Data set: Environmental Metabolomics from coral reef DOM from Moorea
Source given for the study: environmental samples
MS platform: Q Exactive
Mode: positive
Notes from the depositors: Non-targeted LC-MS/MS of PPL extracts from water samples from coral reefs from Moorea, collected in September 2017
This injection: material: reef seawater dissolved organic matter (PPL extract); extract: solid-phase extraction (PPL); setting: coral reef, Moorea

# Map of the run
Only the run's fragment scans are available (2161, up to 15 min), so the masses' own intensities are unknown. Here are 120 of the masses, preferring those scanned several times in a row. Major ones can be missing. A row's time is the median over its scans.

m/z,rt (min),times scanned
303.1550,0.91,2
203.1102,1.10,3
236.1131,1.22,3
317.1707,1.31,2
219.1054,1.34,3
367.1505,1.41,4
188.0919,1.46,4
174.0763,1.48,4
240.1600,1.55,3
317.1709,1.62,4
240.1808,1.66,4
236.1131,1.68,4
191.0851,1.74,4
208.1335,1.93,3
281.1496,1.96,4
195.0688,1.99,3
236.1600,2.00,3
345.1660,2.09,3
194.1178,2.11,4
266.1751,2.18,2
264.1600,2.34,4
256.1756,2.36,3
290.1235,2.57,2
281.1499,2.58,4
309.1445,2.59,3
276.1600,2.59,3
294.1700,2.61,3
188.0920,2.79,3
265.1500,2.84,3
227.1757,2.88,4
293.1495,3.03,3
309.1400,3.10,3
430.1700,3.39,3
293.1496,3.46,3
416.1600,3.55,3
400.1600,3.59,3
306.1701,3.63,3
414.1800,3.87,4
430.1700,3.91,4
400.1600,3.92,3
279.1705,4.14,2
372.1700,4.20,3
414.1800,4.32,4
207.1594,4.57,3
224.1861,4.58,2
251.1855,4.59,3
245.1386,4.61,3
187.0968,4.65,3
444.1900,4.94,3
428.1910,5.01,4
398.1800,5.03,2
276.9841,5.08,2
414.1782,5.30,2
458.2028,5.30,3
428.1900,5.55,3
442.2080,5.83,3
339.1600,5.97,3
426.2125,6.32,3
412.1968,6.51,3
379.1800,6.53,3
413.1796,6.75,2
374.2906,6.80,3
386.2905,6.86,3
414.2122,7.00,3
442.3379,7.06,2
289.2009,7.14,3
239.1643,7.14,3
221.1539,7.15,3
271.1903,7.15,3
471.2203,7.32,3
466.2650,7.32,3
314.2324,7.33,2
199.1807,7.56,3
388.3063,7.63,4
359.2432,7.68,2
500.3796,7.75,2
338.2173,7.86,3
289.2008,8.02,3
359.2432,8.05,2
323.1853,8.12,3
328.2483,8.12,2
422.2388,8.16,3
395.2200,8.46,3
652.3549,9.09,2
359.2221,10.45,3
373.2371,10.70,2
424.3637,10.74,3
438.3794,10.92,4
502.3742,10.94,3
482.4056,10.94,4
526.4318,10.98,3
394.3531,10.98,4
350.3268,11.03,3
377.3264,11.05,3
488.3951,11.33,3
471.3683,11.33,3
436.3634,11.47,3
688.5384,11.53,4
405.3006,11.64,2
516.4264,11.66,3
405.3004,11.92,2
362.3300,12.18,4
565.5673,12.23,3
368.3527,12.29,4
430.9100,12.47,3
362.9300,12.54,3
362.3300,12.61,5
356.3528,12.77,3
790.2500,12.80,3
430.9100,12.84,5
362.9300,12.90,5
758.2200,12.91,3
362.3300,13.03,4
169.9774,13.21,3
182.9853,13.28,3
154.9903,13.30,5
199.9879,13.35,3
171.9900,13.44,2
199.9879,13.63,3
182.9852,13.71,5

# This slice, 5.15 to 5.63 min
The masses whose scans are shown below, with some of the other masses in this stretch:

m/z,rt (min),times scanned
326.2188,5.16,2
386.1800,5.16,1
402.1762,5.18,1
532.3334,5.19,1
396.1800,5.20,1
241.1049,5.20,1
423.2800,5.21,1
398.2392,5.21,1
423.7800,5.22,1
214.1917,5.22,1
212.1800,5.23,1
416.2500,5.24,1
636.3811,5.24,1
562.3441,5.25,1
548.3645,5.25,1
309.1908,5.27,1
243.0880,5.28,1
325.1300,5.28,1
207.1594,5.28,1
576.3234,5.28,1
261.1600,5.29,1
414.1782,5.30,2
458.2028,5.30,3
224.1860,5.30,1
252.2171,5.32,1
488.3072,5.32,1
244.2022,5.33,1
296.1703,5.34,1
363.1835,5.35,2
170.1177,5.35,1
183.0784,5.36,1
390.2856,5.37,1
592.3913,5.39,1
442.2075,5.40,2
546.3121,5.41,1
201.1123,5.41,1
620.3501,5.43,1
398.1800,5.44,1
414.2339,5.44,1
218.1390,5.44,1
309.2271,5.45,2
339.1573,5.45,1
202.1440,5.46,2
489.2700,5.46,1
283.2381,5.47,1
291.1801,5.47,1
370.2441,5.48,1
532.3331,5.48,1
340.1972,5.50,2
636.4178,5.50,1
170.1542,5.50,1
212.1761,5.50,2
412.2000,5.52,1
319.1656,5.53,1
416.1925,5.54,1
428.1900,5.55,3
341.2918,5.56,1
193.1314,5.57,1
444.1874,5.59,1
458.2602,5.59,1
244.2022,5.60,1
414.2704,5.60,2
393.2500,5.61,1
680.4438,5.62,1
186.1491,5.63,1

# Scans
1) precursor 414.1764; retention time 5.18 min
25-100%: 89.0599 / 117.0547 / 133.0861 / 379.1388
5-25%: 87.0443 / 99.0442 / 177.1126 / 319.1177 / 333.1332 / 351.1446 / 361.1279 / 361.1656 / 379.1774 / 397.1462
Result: Ion C19H28NO9+, likely [M+NH4]+ of C19H24O9; structure open. Estimated probability 0.96.
Peak assignments:
  87.0443 C4H7O2+
  89.0599 C4H9O2+
  99.0442 C5H7O2+
  117.0547 C5H9O3+
  133.0861 C6H13O3+
  177.1126 C8H17O4+
  319.1177 C17H19O6+
  333.1332 C18H21O6+
  351.1446 C18H23O7+ (CH5NO2 lost)
  361.1279 C19H21O7+ (2 H2O + NH3 lost)
  379.1388 C19H23O8+ (H2O + NH3 lost)

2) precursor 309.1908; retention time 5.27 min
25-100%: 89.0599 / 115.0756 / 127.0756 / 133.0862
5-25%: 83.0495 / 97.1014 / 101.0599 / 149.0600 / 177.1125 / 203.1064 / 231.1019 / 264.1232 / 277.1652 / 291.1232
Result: Tentative composition C14H29O7+. This ion alone may not settle the call. Estimated probability 0.87.
Peak assignments:
  83.0495 C5H7O+
  89.0599 C4H9O2+
  97.1014 C7H13+
  101.0599 C5H9O2+
  115.0756 C6H11O2+
  127.0756 C7H11O2+
  133.0862 C6H13O3+
  149.0600 C9H9O2+
  177.1125 C8H17O4+
  277.1652 C13H25O6+ (CH4O lost)

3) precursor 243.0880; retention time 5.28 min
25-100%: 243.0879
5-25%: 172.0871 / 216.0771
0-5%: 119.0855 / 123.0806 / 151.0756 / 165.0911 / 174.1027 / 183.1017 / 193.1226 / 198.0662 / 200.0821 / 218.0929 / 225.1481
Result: [M+H]+ of C12H10N4O2: lumichrome, Cc1cc2nc3[nH]c(=O)[nH]c(=O)c3nc2cc1C. Estimated probability 0.90.
Peak assignments:
  119.0855 C9H11+
  172.0871 C10H10N3+ (C2HNO2 lost)
  198.0662 C11H8N3O+ (CH3NO lost)
  200.0821 C11H10N3O+ (HNCO lost)
  216.0771 C11H10N3O2+ (HCN lost)
  243.0879 C12H11N4O2+ (precursor)
Structure candidates for C12H10N4O2 [M+H]+, most likely first:
  90% lumichrome, Cc1cc2nc3[nH]c(=O)[nH]c(=O)c3nc2cc1C
  10% other

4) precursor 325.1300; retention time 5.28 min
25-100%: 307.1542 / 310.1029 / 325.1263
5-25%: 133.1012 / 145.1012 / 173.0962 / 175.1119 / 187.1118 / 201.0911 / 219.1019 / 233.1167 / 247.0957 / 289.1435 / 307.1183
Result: Probably not a sample metabolite as such: calcium adduct ion, CaC13H26O5Na+. Estimated probability 0.56.

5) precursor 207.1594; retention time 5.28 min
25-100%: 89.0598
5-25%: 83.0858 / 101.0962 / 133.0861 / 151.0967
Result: Ion formula C10H23O4+; adduct and structure open. Estimated probability 1.00. Class: Organooxygen compounds.
Peak assignments:
  83.0858 C6H11+
  89.0598 C4H9O2+
  101.0962 C6H13O+
  133.0861 C6H13O3+ (C4H10O lost)
  151.0967 C6H15O4+ (C4H8 lost)

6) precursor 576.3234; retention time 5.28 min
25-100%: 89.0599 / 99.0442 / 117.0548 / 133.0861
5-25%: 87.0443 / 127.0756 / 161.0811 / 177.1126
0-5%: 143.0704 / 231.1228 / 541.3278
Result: Ion C24H50NO14+, likely [M+NH4]+ of C24H46O14; structure open. Estimated probability 0.78.
Peak assignments:
  87.0443 C4H7O2+
  89.0599 C4H9O2+
  99.0442 C5H7O2+
  117.0548 C5H9O3+
  127.0756 C7H11O2+
  133.0861 C6H13O3+
  161.0811 C7H13O4+
  177.1126 C8H17O4+
Structure candidates for C24H46O14 [M+NH4]+, most likely first:
  37% O=C(O)CCOCCOCCOCCOCCOCCOCCOCCOCCOCCOCCC(=O)O
  63% other

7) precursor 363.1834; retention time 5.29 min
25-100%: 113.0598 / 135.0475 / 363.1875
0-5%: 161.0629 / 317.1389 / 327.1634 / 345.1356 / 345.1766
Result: Fragments with one fitting formula: 113.0598 C6H9O2+. Formula candidates: C17H31O6S+, score 0.12.

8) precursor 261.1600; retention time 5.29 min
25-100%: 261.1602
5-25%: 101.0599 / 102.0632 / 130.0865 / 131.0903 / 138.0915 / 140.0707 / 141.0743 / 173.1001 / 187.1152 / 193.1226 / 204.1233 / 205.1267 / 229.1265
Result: Tentative composition C15H21N2O2+. This ion alone may not settle the call.

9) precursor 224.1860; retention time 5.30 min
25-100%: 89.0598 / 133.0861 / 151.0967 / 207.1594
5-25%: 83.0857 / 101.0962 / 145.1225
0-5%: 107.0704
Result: [M+NH4]+ of C10H22O4: Triethylene glycol monobutyl ether, CCCCOCCOCCOCCO. Estimated probability 0.96.
Peak assignments:
  83.0857 C6H11+
  89.0598 C4H9O2+ from *CCOCCO
  101.0962 C6H13O+ from *CCOCCCC
  145.1225 C8H17O2+ from *CCOCCOCCCC
  151.0967 C6H15O4+ from *OCCOCCOCCO
  207.1594 C10H23O4+ (NH3 lost)
Structure candidates for C10H22O4 [M+NH4]+, most likely first:
  96% Triethylene glycol monobutyl ether, CCCCOCCOCCOCCO
  4% other

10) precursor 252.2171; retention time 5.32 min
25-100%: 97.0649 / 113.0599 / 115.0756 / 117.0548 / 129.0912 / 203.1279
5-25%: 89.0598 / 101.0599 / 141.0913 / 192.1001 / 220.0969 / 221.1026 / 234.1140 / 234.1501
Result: Ion C12H30NO4+, likely [M+NH4]+ of C12H26O4; structure open. A better scan would help confirm this. Estimated probability 0.89.
Peak assignments:
  89.0598 C4H9O2+
  97.0649 C6H9O+
  101.0599 C5H9O2+
  113.0599 C6H9O2+
  115.0756 C6H11O2+
  117.0548 C5H9O3+
  129.0912 C7H13O2+

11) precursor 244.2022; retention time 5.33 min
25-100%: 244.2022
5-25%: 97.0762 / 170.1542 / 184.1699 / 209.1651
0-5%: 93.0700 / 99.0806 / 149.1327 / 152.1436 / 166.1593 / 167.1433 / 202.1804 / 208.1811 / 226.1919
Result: Ion C12H26N3O2+, likely [M+H]+ of C12H25N3O2; structure open. Estimated probability 0.83.
Peak assignments:
  93.0700 C7H9+
  97.0762 C5H9N2+
  149.1327 C11H17+
  152.1436 C10H18N+ (C2H8N2O2 lost)
  166.1593 C11H20N+ (CH6N2O2 lost)
  167.1433 C11H19O+ (CH7N3O lost)
  170.1542 C10H20NO+ (C2H6N2O lost)
  184.1699 C11H22NO+ (CH4N2O lost)
  202.1804 C11H24NO2+ (CH2N2 lost)
  208.1811 C12H22N3+ (2 H2O lost)
  209.1651 C12H21N2O+ (H2O + NH3 lost)
  226.1919 C12H24N3O+ (H2O lost)
  244.2022 C12H26N3O2+ (precursor)
Structure candidates for C12H25N3O2 [M+H]+, most likely first:
  10% 11-(diaminomethylideneamino)undecanoic acid, NC(N)=NCCCCCCCCCCC(=O)O
  90% other

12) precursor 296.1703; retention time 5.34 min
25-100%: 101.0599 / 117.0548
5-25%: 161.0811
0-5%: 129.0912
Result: Ion formula C12H26NO7+; adduct and structure open. Estimated probability 0.94.
Peak assignments:
  101.0599 C5H9O2+
  117.0548 C5H9O3+
  129.0912 C7H13O2+
  161.0811 C7H13O4+

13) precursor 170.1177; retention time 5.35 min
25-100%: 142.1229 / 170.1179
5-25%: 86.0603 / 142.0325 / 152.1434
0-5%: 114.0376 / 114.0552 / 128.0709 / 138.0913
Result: Tentatively 6-oxo-6-(propylamino)hexanoic acid, CCCNC(=O)CCCCC(=O)O or a related isomer (C9H17NO3, [M+H-H2O]+). Estimated probability 0.52.
Peak assignments:
  86.0603 C4H8NO+ (C5H8O lost)
  138.0913 C8H12NO+ (CH4O lost)
  142.1229 C8H16NO+ (CO lost)
  170.1179 C9H16NO2+ (precursor)
Structure candidates for C9H17NO3 [M+H-H2O]+, most likely first:
  39% 6-oxo-6-(propylamino)hexanoic acid, CCCNC(=O)CCCCC(=O)O
  61% other

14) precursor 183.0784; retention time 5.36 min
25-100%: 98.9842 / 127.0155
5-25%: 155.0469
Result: [M+H]+ of C6H15O4P: Triethyl phosphate, CCOP(=O)(OCC)OCC. Estimated probability 0.98.
Peak assignments:
  98.9842 H4O4P+ (C6H12 lost)
  127.0155 C2H8O4P+ (C4H8 lost)
  155.0469 C4H12O4P+ (C2H4 lost)
Structure candidates for C6H15O4P [M+H]+, most likely first:
  98% Triethyl phosphate, CCOP(=O)(OCC)OCC
  2% other

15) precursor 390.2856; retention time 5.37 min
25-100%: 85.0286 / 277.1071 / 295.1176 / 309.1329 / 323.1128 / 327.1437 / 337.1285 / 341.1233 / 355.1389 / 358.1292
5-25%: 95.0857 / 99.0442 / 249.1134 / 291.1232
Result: Fragments with one fitting formula: 99.0442 C5H7O2+, 95.0857 C7H11+, 85.0286 C4H5O2+.

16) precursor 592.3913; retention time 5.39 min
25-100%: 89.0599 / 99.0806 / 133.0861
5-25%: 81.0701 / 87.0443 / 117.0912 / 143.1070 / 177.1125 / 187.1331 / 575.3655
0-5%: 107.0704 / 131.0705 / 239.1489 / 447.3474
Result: Ion C26H58NO13+, likely [M+NH4]+ of C26H54O13; structure open. Estimated probability 0.99.
Peak assignments:
  81.0701 C6H9+
  87.0443 C4H7O2+
  89.0599 C4H9O2+
  99.0806 C6H11O+
  117.0912 C6H13O2+
  131.0705 C6H11O3+
  133.0861 C6H13O3+
  143.1070 C8H15O2+
  177.1125 C8H17O4+
  187.1331 C10H19O3+
  239.1489 C10H23O6+
  575.3655 C26H55O13+ (NH3 lost)

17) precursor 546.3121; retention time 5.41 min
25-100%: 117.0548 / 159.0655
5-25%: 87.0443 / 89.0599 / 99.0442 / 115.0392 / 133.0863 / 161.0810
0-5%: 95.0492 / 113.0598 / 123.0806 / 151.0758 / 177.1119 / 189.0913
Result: Ion C23H48NO13+, likely [M+NH4]+ of C23H44O13; structure open. Estimated probability 0.83.
Peak assignments:
  87.0443 C4H7O2+
  89.0599 C4H9O2+
  99.0442 C5H7O2+
  115.0392 C5H7O3+
  117.0548 C5H9O3+
  133.0863 C6H13O3+
  151.0758 C9H11O2+
  159.0655 C7H11O4+
  161.0810 C7H13O4+

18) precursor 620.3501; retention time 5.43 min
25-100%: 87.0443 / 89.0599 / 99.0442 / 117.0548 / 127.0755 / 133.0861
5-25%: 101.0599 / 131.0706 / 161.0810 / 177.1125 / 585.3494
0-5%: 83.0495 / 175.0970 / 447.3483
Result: Ion C26H54NO15+, likely [M+NH4]+ of C26H50O15; structure open. Estimated probability 0.98.
Peak assignments:
  87.0443 C4H7O2+
  89.0599 C4H9O2+
  99.0442 C5H7O2+
  101.0599 C5H9O2+
  117.0548 C5H9O3+
  127.0755 C7H11O2+
  131.0706 C6H11O3+
  133.0861 C6H13O3+
  161.0810 C7H13O4+
  177.1125 C8H17O4+
Structure candidates for C26H50O15 [M+NH4]+, most likely first:
  46% O=C(O)CCOCCOCCOCCOCCOCCOCCOCCOCCOCCOCCOCCC(=O)O
  3% COC(=O)COCCOCCOCCOCCOCCOCCOCCOCCOCCOCCOCC(=O)OC
  51% other

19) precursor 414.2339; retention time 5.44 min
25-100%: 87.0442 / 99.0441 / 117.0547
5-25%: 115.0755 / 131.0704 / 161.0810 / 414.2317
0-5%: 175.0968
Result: Ion C17H36NO10+, likely [M+NH4]+ of C17H32O10; structure open. Estimated probability 0.98. Class: Carboxylic acids and derivatives.
Peak assignments:
  87.0442 C4H7O2+
  99.0441 C5H7O2+
  115.0755 C6H11O2+
  117.0547 C5H9O3+
  131.0704 C6H11O3+
  161.0810 C7H13O4+
  175.0968 C8H15O4+
  414.2317 C17H36NO10+ (precursor)
Structure candidates for C17H32O10 [M+NH4]+, most likely first:
  22% COC(=O)CCOCCOCCOCCOCCOCCOCCC(=O)O
  10% COC(=O)CCOCCOCCOCCOCCOCCOCC(=O)OC
  68% other

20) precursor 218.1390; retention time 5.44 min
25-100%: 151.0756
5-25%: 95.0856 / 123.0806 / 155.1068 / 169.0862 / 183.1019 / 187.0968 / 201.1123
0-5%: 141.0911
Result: Ion formula C10H20NO4+; adduct and structure open. Estimated probability 1.00.
Peak assignments:
  95.0856 C7H11+
  123.0806 C8H11O+
  141.0911 C8H13O2+ (C2H7NO2 lost)
  151.0756 C9H11O2+
  155.1068 C9H15O2+ (CH5NO2 lost)
  169.0862 C9H13O3+
  183.1019 C10H15O3+ (H2O + NH3 lost)
  187.0968 C9H15O4+ (CH5N lost)
  201.1123 C10H17O4+ (NH3 lost)

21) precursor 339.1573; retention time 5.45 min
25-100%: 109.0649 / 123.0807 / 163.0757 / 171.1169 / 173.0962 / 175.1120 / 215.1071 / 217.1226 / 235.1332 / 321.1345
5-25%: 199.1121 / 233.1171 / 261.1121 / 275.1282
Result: Tentative composition C19H24NaO4+. This ion alone may not settle the call. Estimated probability 0.83.
Peak assignments:
  109.0649 C7H9O+
  123.0807 C8H11O+
  163.0757 C10H11O2+
  171.1169 C13H15+
  173.0962 C12H13O+
  175.1120 C12H15O+
  199.1121 C14H15O+
  215.1071 C14H15O2+
  217.1226 C14H17O2+
  233.1171 C14H17O3+
  235.1332 C14H19O3+
  261.1121 C15H17O4+ (C4H7Na lost)
  275.1282 C16H19O4+ (C3H5Na lost)

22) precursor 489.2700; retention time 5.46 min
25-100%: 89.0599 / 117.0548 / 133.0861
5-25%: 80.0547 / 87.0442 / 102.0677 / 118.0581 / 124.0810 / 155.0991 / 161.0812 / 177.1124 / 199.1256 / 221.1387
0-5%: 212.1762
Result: Ion C24H41O10+, likely [2M+H]+ of C12H20O5; structure open. This ion alone may not settle the call. Estimated probability 0.70.
Peak assignments:
  87.0442 C4H7O2+
  89.0599 C4H9O2+
  117.0548 C5H9O3+
  133.0861 C6H13O3+
  161.0812 C7H13O4+
  177.1124 C8H17O4+
  221.1387 C10H21O5+

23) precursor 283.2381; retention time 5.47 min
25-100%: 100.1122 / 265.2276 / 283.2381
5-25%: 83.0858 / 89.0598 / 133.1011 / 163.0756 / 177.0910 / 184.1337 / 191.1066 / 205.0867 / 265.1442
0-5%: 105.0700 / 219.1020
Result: Ion formula C16H31N2O2+; adduct and structure open. A better scan would help confirm this. Estimated probability 0.97.
Peak assignments:
  83.0858 C6H11+
  100.1122 C6H14N+
  105.0700 C8H9+
  133.1011 C10H13+
  184.1337 C10H18NO2+ (C6H13N lost)
  265.2276 C16H29N2O+ (H2O lost)
  283.2381 C16H31N2O2+ (precursor)

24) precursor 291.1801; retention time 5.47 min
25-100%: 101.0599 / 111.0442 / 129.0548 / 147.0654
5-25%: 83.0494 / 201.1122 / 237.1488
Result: Ion C14H27O6+, likely [M+H]+ of C14H26O6; structure open. Estimated probability 0.99.
Peak assignments:
  83.0494 C5H7O+
  101.0599 C5H9O2+
  111.0442 C6H7O2+
  129.0548 C6H9O3+
  147.0654 C6H11O4+
  201.1122 C10H17O4+ (C4H10O2 lost)
  237.1488 C14H21O3+ (3 H2O lost)

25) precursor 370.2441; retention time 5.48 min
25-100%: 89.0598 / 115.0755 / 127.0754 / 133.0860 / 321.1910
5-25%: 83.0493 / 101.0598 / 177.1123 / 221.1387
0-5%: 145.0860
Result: Ion C16H36NO8+, likely [M+NH4]+ of C16H32O8; structure open. Estimated probability 0.99.
Peak assignments:
  83.0493 C5H7O+
  89.0598 C4H9O2+
  101.0598 C5H9O2+
  115.0755 C6H11O2+
  127.0754 C7H11O2+
  133.0860 C6H13O3+
  177.1123 C8H17O4+
  221.1387 C10H21O5+
  321.1910 C15H29O7+

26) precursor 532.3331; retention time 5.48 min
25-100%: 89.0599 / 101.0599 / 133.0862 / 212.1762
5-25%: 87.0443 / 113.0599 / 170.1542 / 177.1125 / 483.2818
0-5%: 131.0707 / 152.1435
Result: Ion C23H50NO12+, likely [M+NH4]+ of C23H46O12; structure open. Estimated probability 0.94.
Peak assignments:
  87.0443 C4H7O2+
  89.0599 C4H9O2+
  101.0599 C5H9O2+
  113.0599 C6H9O2+
  133.0862 C6H13O3+
  170.1542 C10H20NO+
  177.1125 C8H17O4+
  483.2818 C22H43O11+
Structure candidates for C23H46O12 [M+NH4]+, most likely first:
  4% COC(=O)CCCOCCOCCOCCOCCOCCOCCOCCOCCOCCO (in silico)
  4% CCOC(=O)CCOCCOCCOCCOCCOCCOCCOCCOCCOCCO
  3% OCCOCCOCCOCCOCCOCCOCCOCCOCCOCCOCC1CO1
  89% other

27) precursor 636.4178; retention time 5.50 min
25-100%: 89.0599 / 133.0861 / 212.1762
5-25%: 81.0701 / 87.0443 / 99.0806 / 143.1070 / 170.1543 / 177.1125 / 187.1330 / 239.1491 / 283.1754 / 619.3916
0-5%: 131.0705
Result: Ion C28H62NO14+, likely [M+NH4]+ of C28H58O14; structure open. Estimated probability 0.98.
Peak assignments:
  81.0701 C6H9+
  87.0443 C4H7O2+
  89.0599 C4H9O2+
  99.0806 C6H11O+
  131.0705 C6H11O3+
  133.0861 C6H13O3+
  143.1070 C8H15O2+
  170.1543 C10H20NO+
  177.1125 C8H17O4+
  187.1330 C10H19O3+
  239.1491 C10H23O6+
  283.1754 C12H27O7+
  619.3916 C28H59O14+ (NH3 lost)

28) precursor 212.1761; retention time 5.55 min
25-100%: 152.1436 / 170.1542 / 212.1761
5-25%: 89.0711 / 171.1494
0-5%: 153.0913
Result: Ion formula C11H22N3O+; adduct and structure open. Estimated probability 0.98.
Peak assignments:
  89.0711 C3H9N2O+
  152.1436 C10H18N+ (CH4N2O lost)
  170.1542 C10H20NO+ (CH2N2 lost)
  171.1494 C9H19N2O+ (C2H3N lost)
  212.1761 C11H22N3O+ (precursor)

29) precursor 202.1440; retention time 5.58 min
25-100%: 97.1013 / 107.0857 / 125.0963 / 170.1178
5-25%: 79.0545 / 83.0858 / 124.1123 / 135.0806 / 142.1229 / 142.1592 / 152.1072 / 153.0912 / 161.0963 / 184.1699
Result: Ion C10H20NO3+, likely [M+H]+ of C10H19NO3; structure open. Estimated probability 0.98.
Peak assignments:
  79.0545 C6H7+
  83.0858 C6H11+
  97.1013 C7H13+
  107.0857 C8H11+
  124.1123 C8H14N+ (C2H6O3 lost)
  125.0963 C8H13O+ (C2H7NO2 lost)
  135.0806 C9H11O+
  142.1229 C8H16NO+ (C2H4O2 lost)
  152.1072 C9H14NO+
  153.0912 C9H13O2+
  170.1178 C9H16NO2+ (CH4O lost)
Structure candidates for C10H19NO3 [M+H]+, most likely first:
  42% methyl 9-amino-9-oxononanoate, COC(=O)CCCCCCCC(N)=O
  3% 10-amino-10-oxodecanoic acid, NC(=O)CCCCCCCCC(=O)O
  3% 8-amino-3,6-dimethyl-8-oxooctanoic acid, CC(CCC(C)CC(=O)O)CC(N)=O
  52% other

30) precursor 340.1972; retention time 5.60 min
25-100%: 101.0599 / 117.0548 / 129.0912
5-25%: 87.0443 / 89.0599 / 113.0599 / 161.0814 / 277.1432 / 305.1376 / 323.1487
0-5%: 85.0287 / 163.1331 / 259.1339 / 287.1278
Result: Ion C14H30NO8+, likely [M+NH4]+ of C14H26O8; structure open. Estimated probability 0.89.
Peak assignments:
  85.0287 C4H5O2+
  87.0443 C4H7O2+
  89.0599 C4H9O2+
  101.0599 C5H9O2+
  113.0599 C6H9O2+
  117.0548 C5H9O3+
  129.0912 C7H13O2+
  161.0814 C7H13O4+
  163.1331 C8H19O3+
Structure candidates for C14H26O8 [M+NH4]+, most likely first:
  13% COC(=O)COCCOCCOCCOCCOCC(C)=O (in silico)
  3% COC(=O)CCOCCOCCOCCOCCC(=O)OC
  3% O=CCCOCCOCCOCCOCCOCCC(=O)O
  81% other

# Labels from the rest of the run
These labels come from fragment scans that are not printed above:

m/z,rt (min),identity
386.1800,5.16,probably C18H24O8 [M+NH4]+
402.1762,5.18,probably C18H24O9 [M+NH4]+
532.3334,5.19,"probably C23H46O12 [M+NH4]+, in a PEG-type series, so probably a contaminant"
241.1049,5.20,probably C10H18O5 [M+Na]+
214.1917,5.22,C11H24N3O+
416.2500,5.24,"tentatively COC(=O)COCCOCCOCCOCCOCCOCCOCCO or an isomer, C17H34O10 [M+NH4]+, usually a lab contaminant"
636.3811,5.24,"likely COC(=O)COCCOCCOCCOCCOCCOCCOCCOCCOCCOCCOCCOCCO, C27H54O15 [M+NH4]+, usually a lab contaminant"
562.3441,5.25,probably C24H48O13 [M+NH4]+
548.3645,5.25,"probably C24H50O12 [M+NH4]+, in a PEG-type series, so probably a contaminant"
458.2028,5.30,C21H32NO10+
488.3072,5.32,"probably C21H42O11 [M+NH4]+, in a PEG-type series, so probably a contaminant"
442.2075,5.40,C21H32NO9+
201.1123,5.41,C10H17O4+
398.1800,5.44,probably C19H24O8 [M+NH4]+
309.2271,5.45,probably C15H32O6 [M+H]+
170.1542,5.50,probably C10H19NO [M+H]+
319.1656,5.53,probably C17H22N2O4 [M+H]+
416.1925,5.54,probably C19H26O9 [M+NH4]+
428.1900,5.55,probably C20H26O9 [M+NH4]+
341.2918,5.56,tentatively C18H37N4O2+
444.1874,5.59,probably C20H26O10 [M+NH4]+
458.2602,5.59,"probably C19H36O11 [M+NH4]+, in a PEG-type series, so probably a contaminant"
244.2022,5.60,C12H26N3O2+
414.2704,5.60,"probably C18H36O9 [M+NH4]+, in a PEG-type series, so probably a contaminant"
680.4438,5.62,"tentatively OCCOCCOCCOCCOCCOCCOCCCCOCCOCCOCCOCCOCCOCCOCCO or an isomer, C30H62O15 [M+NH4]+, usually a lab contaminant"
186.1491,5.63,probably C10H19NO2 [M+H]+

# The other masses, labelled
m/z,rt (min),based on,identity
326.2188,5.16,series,"likely an ethoxylated polymer, in a series with steps of C2H4O"
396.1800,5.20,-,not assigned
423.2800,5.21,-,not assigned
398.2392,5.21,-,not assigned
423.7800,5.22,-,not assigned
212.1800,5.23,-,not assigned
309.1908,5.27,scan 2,tentatively C14H29O7+
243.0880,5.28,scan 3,"lumichrome, C12H10N4O2 [M+H]+"
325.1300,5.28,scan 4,probably a calcium adduct ion
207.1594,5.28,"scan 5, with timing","probably [M+H]+ of the molecule that gives 224.1860 (Triethylene glycol monobutyl ether), usually a lab contaminant"
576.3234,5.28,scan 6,probably C24H46O14 [M+NH4]+
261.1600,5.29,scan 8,tentatively C15H21N2O2+
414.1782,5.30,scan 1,probably C19H24O9 [M+NH4]+
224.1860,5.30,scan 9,"Triethylene glycol monobutyl ether, C10H22O4 [M+NH4]+, usually a lab contaminant"
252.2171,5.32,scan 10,probably C12H26O4 [M+NH4]+
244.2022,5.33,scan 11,probably C12H25N3O2 [M+H]+
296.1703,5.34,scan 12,C12H26NO7+
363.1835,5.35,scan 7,not assigned
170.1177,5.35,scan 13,"tentatively 6-oxo-6-(propylamino)hexanoic acid or an isomer, C9H17NO3 [M+H-H2O]+, usually a lab contaminant"
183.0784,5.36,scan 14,"Triethyl phosphate, C6H15O4P [M+H]+, usually a lab contaminant"
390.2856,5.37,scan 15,not assigned
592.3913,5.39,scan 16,"probably C26H54O13 [M+NH4]+, in a PEG-type series, so probably a contaminant"
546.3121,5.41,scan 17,"probably C23H44O13 [M+NH4]+, in a PEG-type series, so probably a contaminant"
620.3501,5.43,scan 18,probably C26H50O15 [M+NH4]+
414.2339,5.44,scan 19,"probably C17H32O10 [M+NH4]+, in a PEG-type series, so probably a contaminant"
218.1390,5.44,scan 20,C10H20NO4+
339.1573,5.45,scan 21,tentatively C19H24NaO4+
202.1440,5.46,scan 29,probably C10H19NO3 [M+H]+
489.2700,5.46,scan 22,probably C12H20O5 [2M+H]+
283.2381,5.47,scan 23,probably C16H31N2O2+
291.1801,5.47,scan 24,probably C14H26O6 [M+H]+
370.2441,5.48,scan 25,"probably C16H32O8 [M+NH4]+, in a PEG-type series, so probably a contaminant"
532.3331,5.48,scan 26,"probably C23H46O12 [M+NH4]+, in a PEG-type series, so probably a contaminant"
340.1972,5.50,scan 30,probably C14H26O8 [M+NH4]+
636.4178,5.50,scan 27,"probably C28H58O14 [M+NH4]+, in a PEG-type series, so probably a contaminant"
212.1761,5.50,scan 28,C11H22N3O+
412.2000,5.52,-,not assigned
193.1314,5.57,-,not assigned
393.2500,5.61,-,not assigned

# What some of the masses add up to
- At 5.30 min, 2 masses probably come from one molecule, Triethylene glycol monobutyl ether (C10H22O4), usually a lab contaminant: 224.1860 [M+NH4]+ and 207.1594 [M+H]+.